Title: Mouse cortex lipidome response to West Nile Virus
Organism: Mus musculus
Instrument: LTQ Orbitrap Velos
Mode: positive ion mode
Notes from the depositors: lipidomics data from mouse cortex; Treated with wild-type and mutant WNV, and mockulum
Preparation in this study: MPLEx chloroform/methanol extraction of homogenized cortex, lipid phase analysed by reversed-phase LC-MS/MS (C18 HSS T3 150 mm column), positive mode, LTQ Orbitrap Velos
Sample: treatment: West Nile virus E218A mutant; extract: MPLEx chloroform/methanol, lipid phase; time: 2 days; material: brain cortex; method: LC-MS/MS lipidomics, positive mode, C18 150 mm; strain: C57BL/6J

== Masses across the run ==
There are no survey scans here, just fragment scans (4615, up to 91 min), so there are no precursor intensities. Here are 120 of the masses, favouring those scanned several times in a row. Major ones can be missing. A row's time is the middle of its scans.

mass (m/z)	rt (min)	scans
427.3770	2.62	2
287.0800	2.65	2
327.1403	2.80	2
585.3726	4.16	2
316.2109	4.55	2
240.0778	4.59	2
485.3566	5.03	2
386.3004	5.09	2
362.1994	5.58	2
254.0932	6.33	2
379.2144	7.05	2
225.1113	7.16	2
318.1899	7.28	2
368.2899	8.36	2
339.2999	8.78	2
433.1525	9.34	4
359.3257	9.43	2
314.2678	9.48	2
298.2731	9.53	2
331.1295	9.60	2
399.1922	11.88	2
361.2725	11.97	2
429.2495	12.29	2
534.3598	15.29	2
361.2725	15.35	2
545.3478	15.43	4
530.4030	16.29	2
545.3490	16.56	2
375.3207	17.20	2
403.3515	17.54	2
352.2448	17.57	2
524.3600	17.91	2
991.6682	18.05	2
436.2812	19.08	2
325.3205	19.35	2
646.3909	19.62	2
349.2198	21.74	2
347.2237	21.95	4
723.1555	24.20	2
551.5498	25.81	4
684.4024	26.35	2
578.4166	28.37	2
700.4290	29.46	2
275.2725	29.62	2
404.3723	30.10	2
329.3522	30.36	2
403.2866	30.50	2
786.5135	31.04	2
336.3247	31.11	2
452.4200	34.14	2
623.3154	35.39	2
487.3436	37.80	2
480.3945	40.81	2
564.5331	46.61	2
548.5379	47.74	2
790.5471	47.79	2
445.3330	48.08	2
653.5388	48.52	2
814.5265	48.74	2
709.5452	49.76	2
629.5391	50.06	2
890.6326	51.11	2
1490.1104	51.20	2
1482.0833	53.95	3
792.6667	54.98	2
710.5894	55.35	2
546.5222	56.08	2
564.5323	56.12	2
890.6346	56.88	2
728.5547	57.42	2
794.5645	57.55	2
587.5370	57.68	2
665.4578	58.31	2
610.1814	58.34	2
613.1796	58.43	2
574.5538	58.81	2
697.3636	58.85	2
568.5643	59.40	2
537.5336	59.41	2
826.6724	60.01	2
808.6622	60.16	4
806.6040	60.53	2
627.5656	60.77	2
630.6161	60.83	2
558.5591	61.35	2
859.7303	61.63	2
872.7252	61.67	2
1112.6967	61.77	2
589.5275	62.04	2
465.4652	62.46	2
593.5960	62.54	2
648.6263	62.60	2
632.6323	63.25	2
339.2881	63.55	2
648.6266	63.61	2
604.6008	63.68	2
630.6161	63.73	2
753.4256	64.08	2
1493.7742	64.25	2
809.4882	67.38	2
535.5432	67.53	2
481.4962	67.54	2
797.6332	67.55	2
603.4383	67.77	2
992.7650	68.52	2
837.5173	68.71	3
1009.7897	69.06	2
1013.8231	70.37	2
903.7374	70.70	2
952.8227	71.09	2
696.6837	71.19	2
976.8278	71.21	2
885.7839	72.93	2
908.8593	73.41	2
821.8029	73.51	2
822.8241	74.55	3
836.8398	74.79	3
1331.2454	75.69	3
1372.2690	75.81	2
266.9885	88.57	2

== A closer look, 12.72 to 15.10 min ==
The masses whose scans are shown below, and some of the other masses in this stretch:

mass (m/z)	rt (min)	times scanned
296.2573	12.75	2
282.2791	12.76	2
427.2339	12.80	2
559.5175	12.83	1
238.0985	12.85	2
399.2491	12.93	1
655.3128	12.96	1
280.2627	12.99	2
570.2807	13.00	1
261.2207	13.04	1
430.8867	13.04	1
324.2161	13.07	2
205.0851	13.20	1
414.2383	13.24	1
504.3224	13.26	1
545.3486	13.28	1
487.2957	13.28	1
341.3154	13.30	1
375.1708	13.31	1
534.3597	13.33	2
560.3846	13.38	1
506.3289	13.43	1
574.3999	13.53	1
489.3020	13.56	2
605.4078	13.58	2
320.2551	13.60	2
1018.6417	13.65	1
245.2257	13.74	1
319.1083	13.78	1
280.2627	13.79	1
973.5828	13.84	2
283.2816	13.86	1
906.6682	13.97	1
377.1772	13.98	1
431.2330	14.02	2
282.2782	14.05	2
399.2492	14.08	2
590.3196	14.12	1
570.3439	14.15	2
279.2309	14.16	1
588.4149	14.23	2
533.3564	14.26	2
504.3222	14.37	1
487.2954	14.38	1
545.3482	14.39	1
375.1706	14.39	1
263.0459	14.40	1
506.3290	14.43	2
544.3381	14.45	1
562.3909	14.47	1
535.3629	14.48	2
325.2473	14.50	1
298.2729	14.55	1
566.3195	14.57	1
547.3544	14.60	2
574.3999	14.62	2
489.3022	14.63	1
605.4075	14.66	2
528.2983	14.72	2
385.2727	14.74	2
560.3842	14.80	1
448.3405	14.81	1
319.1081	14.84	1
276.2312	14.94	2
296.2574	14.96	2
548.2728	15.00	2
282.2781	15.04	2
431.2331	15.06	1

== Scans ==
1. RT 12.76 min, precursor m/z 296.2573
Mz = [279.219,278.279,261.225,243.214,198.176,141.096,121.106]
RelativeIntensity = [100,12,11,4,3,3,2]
Ion formula C18H34NO2+; adduct and structure open. This scan alone may not settle the call.

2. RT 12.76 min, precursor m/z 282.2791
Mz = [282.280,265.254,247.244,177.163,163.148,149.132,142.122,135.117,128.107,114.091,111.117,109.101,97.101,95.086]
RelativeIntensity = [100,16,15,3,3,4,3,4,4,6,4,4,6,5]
Ion formula C18H36NO+; adduct and structure open. (p = 0.92).
Assigned peaks:
- 282.280 C18H36NO+ precursor
- 149.132 C11H17+
- 142.122 C8H16NO+ (C10H20 lost)
- 135.117 C10H15+
- 128.107 C7H14NO+ (C11H22 lost)
- 114.091 C6H12NO+ (C12H24 lost)
- 111.117 C8H15+ (C10H21NO lost)
- 109.101 C8H13+ (C10H23NO lost)
- 97.101 C7H13+ (C11H23NO lost)
- 95.086 C7H11+ (C11H25NO lost)

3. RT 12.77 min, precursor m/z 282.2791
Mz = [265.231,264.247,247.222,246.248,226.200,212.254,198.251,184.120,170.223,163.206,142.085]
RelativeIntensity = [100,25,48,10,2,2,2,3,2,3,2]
Ion formula C18H36NO+; adduct and structure open. This scan alone may not settle the call. Some main peaks are unassigned, so the spectrum may be mixed.

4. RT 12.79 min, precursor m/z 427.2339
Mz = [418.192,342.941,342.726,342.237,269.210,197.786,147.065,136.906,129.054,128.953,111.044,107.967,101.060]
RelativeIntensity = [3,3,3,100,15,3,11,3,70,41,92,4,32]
By mass alone: 147.065 C6H11O4+, 129.054 C6H9O3+, 111.044 C6H7O2+, 101.060 C5H9O2+.

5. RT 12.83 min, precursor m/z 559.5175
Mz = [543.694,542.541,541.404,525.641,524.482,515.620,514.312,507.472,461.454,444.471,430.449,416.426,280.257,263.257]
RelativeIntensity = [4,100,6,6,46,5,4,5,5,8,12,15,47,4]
Tentative composition C36H67N2O2+. This scan alone may not settle the call. Some main peaks are unassigned, so the spectrum may be mixed.

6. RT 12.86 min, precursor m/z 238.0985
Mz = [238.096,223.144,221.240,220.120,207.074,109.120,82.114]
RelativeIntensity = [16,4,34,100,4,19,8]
Ion formula C13H17ClNO+; adduct and structure open. This scan alone may not settle the call. Some main peaks are unassigned, so the spectrum may be mixed.

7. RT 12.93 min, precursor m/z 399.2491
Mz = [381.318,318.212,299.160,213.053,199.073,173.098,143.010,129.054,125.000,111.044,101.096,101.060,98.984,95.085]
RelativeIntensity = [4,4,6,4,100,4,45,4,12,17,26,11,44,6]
[M+H]+ of C18H39O7P; best candidate, uncertain: Tri(butoxyethyl)phosphate, CCCCOCCOP(=O)(OCCOCCCC)OCCOCCCC. (p = 0.53).
Structure candidates for C18H39O7P [M+H]+, most likely first:
- Tri(butoxyethyl)phosphate, CCCCOCCOP(=O)(OCCOCCCC)OCCOCCCC, p=0.53
- none of these, p=0.47
Assigned peaks:
- 299.160 C12H28O6P+ (C6H12O lost)
- 199.073 C6H16O5P+
- 143.010 C2H8O5P+
- 129.054 C6H9O3+
- 125.000 C2H6O4P+
- 111.044 C6H7O2+
- 101.096 C6H13O+
- 101.060 C5H9O2+
- 98.984 H4O4P+
- 95.085 C7H11+

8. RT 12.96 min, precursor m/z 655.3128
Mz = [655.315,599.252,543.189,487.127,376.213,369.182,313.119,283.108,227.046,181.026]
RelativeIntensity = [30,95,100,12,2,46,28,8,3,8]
Neutral losses: C4H8 to 599.252. Ranked ion formulas (unconfirmed): C40H44N2NaO5+, score 0.42.

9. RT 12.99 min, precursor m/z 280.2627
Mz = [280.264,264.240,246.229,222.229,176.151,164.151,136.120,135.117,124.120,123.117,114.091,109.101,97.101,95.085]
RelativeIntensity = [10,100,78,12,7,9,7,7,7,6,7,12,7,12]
Ion formula C18H34NO+; adduct and structure open. This scan alone may not settle the call. Some main peaks are unassigned, so the spectrum may be mixed.

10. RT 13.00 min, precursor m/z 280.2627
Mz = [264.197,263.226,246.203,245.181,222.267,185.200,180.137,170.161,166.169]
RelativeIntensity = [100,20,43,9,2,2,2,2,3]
Tentative composition C18H34NO+. Some main peaks are unassigned, so the spectrum may be mixed.

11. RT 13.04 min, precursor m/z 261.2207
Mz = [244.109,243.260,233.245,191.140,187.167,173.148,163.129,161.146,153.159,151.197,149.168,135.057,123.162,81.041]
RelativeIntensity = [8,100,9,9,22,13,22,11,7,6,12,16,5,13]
Ion formula C18H29O+; adduct and structure open. This scan alone may not settle the call. Some main peaks are unassigned, so the spectrum may be mixed.

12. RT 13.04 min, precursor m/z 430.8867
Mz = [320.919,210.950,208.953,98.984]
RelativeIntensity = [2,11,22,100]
Likely inorganic or metal-containing ion. (p = 0.80)

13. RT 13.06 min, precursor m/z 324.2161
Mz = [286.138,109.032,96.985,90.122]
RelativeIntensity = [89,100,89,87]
Tentative composition C18H30NO4+.

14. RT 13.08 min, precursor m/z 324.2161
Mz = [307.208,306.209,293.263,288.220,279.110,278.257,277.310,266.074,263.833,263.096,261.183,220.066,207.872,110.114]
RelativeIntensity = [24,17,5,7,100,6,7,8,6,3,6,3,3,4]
Tentative composition C18H30NO4+. This scan alone may not settle the call. Some main peaks are unassigned, so the spectrum may be mixed.

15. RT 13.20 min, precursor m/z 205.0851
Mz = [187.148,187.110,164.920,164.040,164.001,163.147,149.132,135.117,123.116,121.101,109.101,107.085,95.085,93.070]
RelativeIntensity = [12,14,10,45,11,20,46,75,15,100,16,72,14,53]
Ion formula C12H13O3+; adduct and structure open. This scan alone may not settle the call.

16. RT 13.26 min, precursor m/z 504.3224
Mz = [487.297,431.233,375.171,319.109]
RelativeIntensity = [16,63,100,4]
Tentative composition C29H47NO4P+. (p = 0.59).
Structure candidates for C29H43O4P [M+NH4]+, most likely first:
- CC(C)(C)c1cc2c(c(C(C)(C)C)c1)OP(=O)(O)Oc1c(cc(C(C)(C)C)cc1C(C)(C)C)C2, p=0.47
- none of these, p=0.53
Assigned peaks:
- 487.297 C29H44O4P+ (NH3 lost)
- 431.233 C25H36O4P+ (C4H11N lost)
- 375.171 C21H28O4P+ (C8H19N lost)

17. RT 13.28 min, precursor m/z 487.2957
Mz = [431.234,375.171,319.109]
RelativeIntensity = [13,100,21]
[M+H]+ of C29H43O4P; best candidate, uncertain: CC(C)(C)c1cc2c(c(C(C)(C)C)c1)OP(=O)(O)Oc1c(cc(C(C)(C)C)cc1C(C)(C)C)C2. (p = 0.54).
Structure candidates for C29H43O4P [M+H]+, most likely first:
- CC(C)(C)c1cc2c(c(C(C)(C)C)c1)OP(=O)(O)Oc1c(cc(C(C)(C)C)cc1C(C)(C)C)C2, p=0.54
- CC(C)(C)c1ccc2c(C(C)(C)C)c1Cc1c(C(C)(C)C)ccc(c1C(C)(C)C)OP(=O)(O)O2, p=0.04
- COP1(=O)Oc2c(cc(C(C)(C)C)cc2C(C)(C)C)-c2cc(C(C)(C)C)cc(C(C)(C)C)c2O1, p=0.04
- CC(C)(C)c1cc2c(c(C(C)(C)C)c1)Cc1c(cc(C(C)(C)C)cc1C(C)(C)C)OP(=O)(O)O2, p=0.04
- none of these, p=0.34
Assigned peaks:
- 431.234 C25H36O4P+ (C4H8 lost)
- 375.171 C21H28O4P+ (C8H16 lost)
- 319.109 C17H20O4P+ (C12H24 lost)

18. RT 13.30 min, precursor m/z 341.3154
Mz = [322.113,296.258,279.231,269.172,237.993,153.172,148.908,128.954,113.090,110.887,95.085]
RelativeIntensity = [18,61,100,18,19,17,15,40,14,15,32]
Tentative composition C20H41N2O2+. This scan alone may not settle the call.

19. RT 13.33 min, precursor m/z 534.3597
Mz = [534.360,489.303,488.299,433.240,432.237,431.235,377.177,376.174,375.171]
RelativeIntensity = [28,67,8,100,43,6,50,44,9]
Neutral losses: C2H7N to 489.303. Ranked ion formulas (unconfirmed): C31H52NO4S+, score 0.20.

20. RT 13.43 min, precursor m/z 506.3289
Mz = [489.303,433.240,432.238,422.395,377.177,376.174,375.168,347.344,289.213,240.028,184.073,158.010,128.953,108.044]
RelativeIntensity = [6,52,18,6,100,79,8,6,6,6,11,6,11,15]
Tentative composition C29H47NO4P+. The selected precursor is its M+2 isotope peak.

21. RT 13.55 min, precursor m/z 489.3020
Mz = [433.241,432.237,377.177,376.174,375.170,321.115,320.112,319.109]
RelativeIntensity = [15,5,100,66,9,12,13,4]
Tentative composition C29H44O4P+. The selected precursor is its M+2 isotope peak.

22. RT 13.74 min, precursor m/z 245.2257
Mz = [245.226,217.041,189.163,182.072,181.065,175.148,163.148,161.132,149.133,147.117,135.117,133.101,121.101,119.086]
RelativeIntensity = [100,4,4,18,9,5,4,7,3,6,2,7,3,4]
Tentative composition C18H29+. Possibly formed in the source. (p = 0.78).
Assigned peaks:
- 245.226 C18H29+ precursor
- 189.163 C14H21+ (C4H8 lost)
- 175.148 C13H19+ (C5H10 lost)
- 163.148 C12H19+ (C6H10 lost)
- 161.132 C12H17+ (C6H12 lost)
- 149.133 C11H17+ (C7H12 lost)
- 147.117 C11H15+ (C7H14 lost)
- 135.117 C10H15+ (C8H14 lost)
- 133.101 C10H13+ (C8H16 lost)
- 121.101 C9H13+ (C9H16 lost)
- 119.086 C9H11+ (C9H18 lost)

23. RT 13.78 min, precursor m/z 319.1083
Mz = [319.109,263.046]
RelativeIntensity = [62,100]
Tentative composition C16H16FN2O4+. This scan alone may not settle the call. (p = 0.79).
Assigned peaks:
- 319.109 C16H16FN2O4+ precursor
- 263.046 C12H8FN2O4+ (C4H8 lost)

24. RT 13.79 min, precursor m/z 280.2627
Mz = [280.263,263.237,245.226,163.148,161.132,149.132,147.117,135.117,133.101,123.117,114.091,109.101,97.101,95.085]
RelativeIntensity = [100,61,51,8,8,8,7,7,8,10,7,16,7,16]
Tentatively the lipid FA 18:2 amide (C18H33NO, [M+H]+). (p = 0.67).
Assigned peaks:
- 280.263 C18H34NO+ precursor
- 263.237 C18H31O+ (NH3 lost)
- 245.226 C18H29+ (H2O + NH3 lost)
- 163.148 C12H19+ (C6H15NO lost)
- 149.132 C11H17+ (C7H17NO lost)
- 147.117 C11H15+
- 135.117 C10H15+ (C8H19NO lost)
- 133.101 C10H13+
- 123.117 C9H15+ (C9H19NO lost)
- 114.091 C6H12NO+ (C12H22 lost)
- 109.101 C8H13+ (C10H21NO lost)
- 97.101 C7H13+ (C11H21NO lost)
- 95.085 C7H11+ (C11H23NO lost)

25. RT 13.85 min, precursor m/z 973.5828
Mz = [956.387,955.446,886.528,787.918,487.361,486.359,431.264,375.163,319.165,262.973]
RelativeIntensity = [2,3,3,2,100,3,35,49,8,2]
Tentative composition C58H87O8P2+. This scan alone may not settle the call. (p = 0.82).
Assigned peaks:
- 319.165 C15H28O5P+

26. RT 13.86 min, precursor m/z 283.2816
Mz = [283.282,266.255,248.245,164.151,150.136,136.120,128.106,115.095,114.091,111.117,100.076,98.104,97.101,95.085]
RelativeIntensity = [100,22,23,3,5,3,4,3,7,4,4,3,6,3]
Ion formula C18H36NO+; adduct and structure open. The selected precursor is its M+1 isotope peak.

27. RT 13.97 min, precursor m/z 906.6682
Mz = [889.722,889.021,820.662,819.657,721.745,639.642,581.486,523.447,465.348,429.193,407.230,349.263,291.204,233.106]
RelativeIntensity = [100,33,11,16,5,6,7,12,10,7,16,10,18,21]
Ion formula C45H96NO16+; adduct and structure open. This scan alone may not settle the call.

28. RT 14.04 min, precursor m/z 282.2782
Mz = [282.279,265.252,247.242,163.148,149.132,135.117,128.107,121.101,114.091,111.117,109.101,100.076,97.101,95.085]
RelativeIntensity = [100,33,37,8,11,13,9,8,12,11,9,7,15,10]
Tentatively the lipid FA 18:1 amide (C18H35NO, [M+H]+). (p = 0.53).
Assigned peaks:
- 282.279 C18H36NO+ precursor
- 265.252 C18H33O+ (NH3 lost)
- 247.242 C18H31+ (H2O + NH3 lost)
- 149.132 C11H17+
- 135.117 C10H15+
- 128.107 C7H14NO+ (C11H22 lost)
- 121.101 C9H13+
- 114.091 C6H12NO+ (C12H24 lost)
- 111.117 C8H15+ (C10H21NO lost)
- 109.101 C8H13+ (C10H23NO lost)
- 100.076 C5H10NO+ (C13H26 lost)
- 97.101 C7H13+ (C11H23NO lost)
- 95.085 C7H11+ (C11H25NO lost)

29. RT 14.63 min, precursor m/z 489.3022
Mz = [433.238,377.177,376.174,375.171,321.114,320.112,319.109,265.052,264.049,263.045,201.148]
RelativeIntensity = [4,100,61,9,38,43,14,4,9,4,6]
Tentative composition C29H44O4P+. The selected precursor is its M+2 isotope peak.

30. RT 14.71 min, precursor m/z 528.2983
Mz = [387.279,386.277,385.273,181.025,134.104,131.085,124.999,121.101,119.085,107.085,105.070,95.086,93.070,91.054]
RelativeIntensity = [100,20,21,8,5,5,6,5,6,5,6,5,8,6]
Neutral losses: C2H8NO4P to 387.279. By mass alone: 131.085 C10H11+, 119.085 C9H11+, 105.070 C8H9+, 95.086 C7H11+, 93.070 C7H9+, 91.054 C7H7+.

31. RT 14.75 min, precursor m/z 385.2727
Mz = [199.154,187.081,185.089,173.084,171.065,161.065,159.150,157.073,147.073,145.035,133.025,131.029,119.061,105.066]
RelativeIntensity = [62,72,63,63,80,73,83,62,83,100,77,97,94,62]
Ion formula C25H37O3+; adduct and structure open. This scan alone may not settle the call. Some main peaks are unassigned, so the spectrum may be mixed.

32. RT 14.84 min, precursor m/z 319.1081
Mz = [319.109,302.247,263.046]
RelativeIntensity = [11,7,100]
Neutral losses: C4H8 to 263.046. Ranked ion formulas (unconfirmed): C17H20O4P+, score 0.68; C18H20ClO3+, score 0.09. If right, neutral C17H19O4P, [M+H]+.

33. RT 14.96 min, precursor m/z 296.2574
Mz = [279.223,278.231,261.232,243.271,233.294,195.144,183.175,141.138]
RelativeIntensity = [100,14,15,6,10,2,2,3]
Tentative composition C18H34NO2+. This scan alone may not settle the call. Some main peaks are unassigned, so the spectrum may be mixed.

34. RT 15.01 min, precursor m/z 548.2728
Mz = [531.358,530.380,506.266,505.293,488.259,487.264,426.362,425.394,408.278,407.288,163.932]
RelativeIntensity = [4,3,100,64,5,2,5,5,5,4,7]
Probably LPE 22:6, C27H44NO7P, as [M+Na]+. This scan alone may not settle the call. (p = 0.80)

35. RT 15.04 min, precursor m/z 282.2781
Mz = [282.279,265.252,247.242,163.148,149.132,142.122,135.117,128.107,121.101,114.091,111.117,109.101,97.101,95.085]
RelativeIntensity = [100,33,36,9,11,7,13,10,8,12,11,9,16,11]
Tentatively the lipid FA 18:1 amide (C18H35NO, [M+H]+). (p = 0.53).
Assigned peaks:
- 282.279 C18H36NO+ precursor
- 265.252 C18H33O+ (NH3 lost)
- 247.242 C18H31+ (H2O + NH3 lost)
- 149.132 C11H17+
- 142.122 C8H16NO+ (C10H20 lost)
- 135.117 C10H15+
- 128.107 C7H14NO+ (C11H22 lost)
- 121.101 C9H13+
- 114.091 C6H12NO+ (C12H24 lost)
- 111.117 C8H15+ (C10H21NO lost)
- 109.101 C8H13+ (C10H23NO lost)
- 97.101 C7H13+ (C11H23NO lost)
- 95.085 C7H11+ (C11H25NO lost)

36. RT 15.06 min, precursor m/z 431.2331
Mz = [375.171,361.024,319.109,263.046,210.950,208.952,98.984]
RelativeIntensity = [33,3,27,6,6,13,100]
Neutral losses: C4H8 to 375.171. Ranked ion formulas (unconfirmed): C25H36O4P+, score 0.31.

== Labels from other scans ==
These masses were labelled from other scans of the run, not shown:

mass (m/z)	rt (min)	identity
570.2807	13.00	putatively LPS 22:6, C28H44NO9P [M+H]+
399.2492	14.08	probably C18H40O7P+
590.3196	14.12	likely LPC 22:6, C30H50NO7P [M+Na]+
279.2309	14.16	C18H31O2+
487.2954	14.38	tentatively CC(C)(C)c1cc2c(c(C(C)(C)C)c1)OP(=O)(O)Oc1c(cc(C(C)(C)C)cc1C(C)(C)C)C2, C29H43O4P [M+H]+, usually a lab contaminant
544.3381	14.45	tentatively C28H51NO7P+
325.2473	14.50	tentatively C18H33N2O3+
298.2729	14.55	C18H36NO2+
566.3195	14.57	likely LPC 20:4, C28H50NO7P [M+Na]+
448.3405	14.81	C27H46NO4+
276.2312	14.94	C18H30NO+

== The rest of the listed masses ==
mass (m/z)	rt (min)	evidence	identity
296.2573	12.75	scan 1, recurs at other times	probably C18H34NO2+ (perhaps background, or a peak's tail)
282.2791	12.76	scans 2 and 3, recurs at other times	C18H36NO+ (perhaps background, or a peak's tail)
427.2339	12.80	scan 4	unknown
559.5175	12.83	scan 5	tentatively C36H67N2O2+ (the spectrum may be mixed)
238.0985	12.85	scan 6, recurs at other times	probably C13H17ClNO+ (the spectrum may be mixed) (perhaps background, or a peak's tail)
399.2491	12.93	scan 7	tentatively Tri(butoxyethyl)phosphate, C18H39O7P [M+H]+, usually a lab contaminant
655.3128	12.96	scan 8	unknown
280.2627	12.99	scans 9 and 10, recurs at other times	probably C18H34NO+ (the spectrum may be mixed) (perhaps background, or a peak's tail)
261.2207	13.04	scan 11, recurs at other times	probably C18H29O+ (the spectrum may be mixed) (perhaps background, or a peak's tail)
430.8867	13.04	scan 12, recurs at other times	probably an inorganic or metal-containing ion (perhaps background, or a peak's tail)
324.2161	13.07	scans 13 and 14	tentatively C18H30NO4+
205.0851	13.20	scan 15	probably C12H13O3+
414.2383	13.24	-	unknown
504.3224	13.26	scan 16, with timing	probably [M+NH4]+ of the molecule that gives 487.2957 (C29H43O4P), usually a lab contaminant
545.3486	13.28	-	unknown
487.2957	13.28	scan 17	tentatively CC(C)(C)c1cc2c(c(C(C)(C)C)c1)OP(=O)(O)Oc1c(cc(C(C)(C)C)cc1C(C)(C)C)C2, C29H43O4P [M+H]+, usually a lab contaminant
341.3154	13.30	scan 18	tentatively C20H41N2O2+
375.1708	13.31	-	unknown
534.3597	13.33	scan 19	unknown
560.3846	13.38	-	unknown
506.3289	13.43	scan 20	perhaps an isotope peak of C29H47NO4P+
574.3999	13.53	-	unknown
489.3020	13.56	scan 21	perhaps an isotope peak of C29H44O4P+
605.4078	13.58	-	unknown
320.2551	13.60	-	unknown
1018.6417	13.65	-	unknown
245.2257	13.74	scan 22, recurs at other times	tentatively C18H29+ (perhaps background, or a peak's tail)
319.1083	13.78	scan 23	tentatively C16H16FN2O4+
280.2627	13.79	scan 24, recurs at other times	tentatively FA 18:2 amide, C18H33NO [M+H]+ (perhaps background, or a peak's tail)
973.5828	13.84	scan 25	tentatively C58H87O8P2+
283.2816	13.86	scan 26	perhaps an isotope peak of C18H36NO+
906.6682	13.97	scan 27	probably C45H96NO16+
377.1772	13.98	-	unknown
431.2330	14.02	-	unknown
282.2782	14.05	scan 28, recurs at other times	tentatively FA 18:1 amide, C18H35NO [M+H]+, usually a lab contaminant (perhaps background, or a peak's tail)
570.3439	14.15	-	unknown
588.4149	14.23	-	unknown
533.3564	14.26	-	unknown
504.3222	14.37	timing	probably [M+NH4]+ of the molecule that gives 487.2954 (C29H43O4P), usually a lab contaminant
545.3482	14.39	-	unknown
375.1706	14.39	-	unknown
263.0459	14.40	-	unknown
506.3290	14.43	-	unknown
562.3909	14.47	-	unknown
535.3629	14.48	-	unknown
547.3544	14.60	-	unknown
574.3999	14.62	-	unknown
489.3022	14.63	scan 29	perhaps an isotope peak of C29H44O4P+
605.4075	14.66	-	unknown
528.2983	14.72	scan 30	unknown
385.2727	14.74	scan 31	probably C25H37O3+ (the spectrum may be mixed)
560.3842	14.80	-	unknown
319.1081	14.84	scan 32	unknown
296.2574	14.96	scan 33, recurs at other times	tentatively C18H34NO2+ (the spectrum may be mixed) (perhaps background, or a peak's tail)
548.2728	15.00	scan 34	likely LPE 22:6, C27H44NO7P [M+Na]+
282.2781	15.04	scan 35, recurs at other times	tentatively FA 18:1 amide, C18H35NO [M+H]+, usually a lab contaminant (perhaps background, or a peak's tail)
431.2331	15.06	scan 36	unknown

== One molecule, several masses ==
- At 13.28 min, 2 masses probably come from one molecule, tentatively CC(C)(C)c1cc2c(c(C(C)(C)C)c1)OP(=O)(O)Oc1c(cc(C(C)(C)C)cc1C(C)(C)C)C2 (C29H43O4P), usually a lab contaminant: 487.2957 [M+H]+ and 504.3224 [M+NH4]+.
- At 14.38 min, 2 masses probably come from one molecule, tentatively CC(C)(C)c1cc2c(c(C(C)(C)C)c1)OP(=O)(O)Oc1c(cc(C(C)(C)C)cc1C(C)(C)C)C2 (C29H43O4P), usually a lab contaminant: 487.2954 [M+H]+ and 504.3222 [M+NH4]+.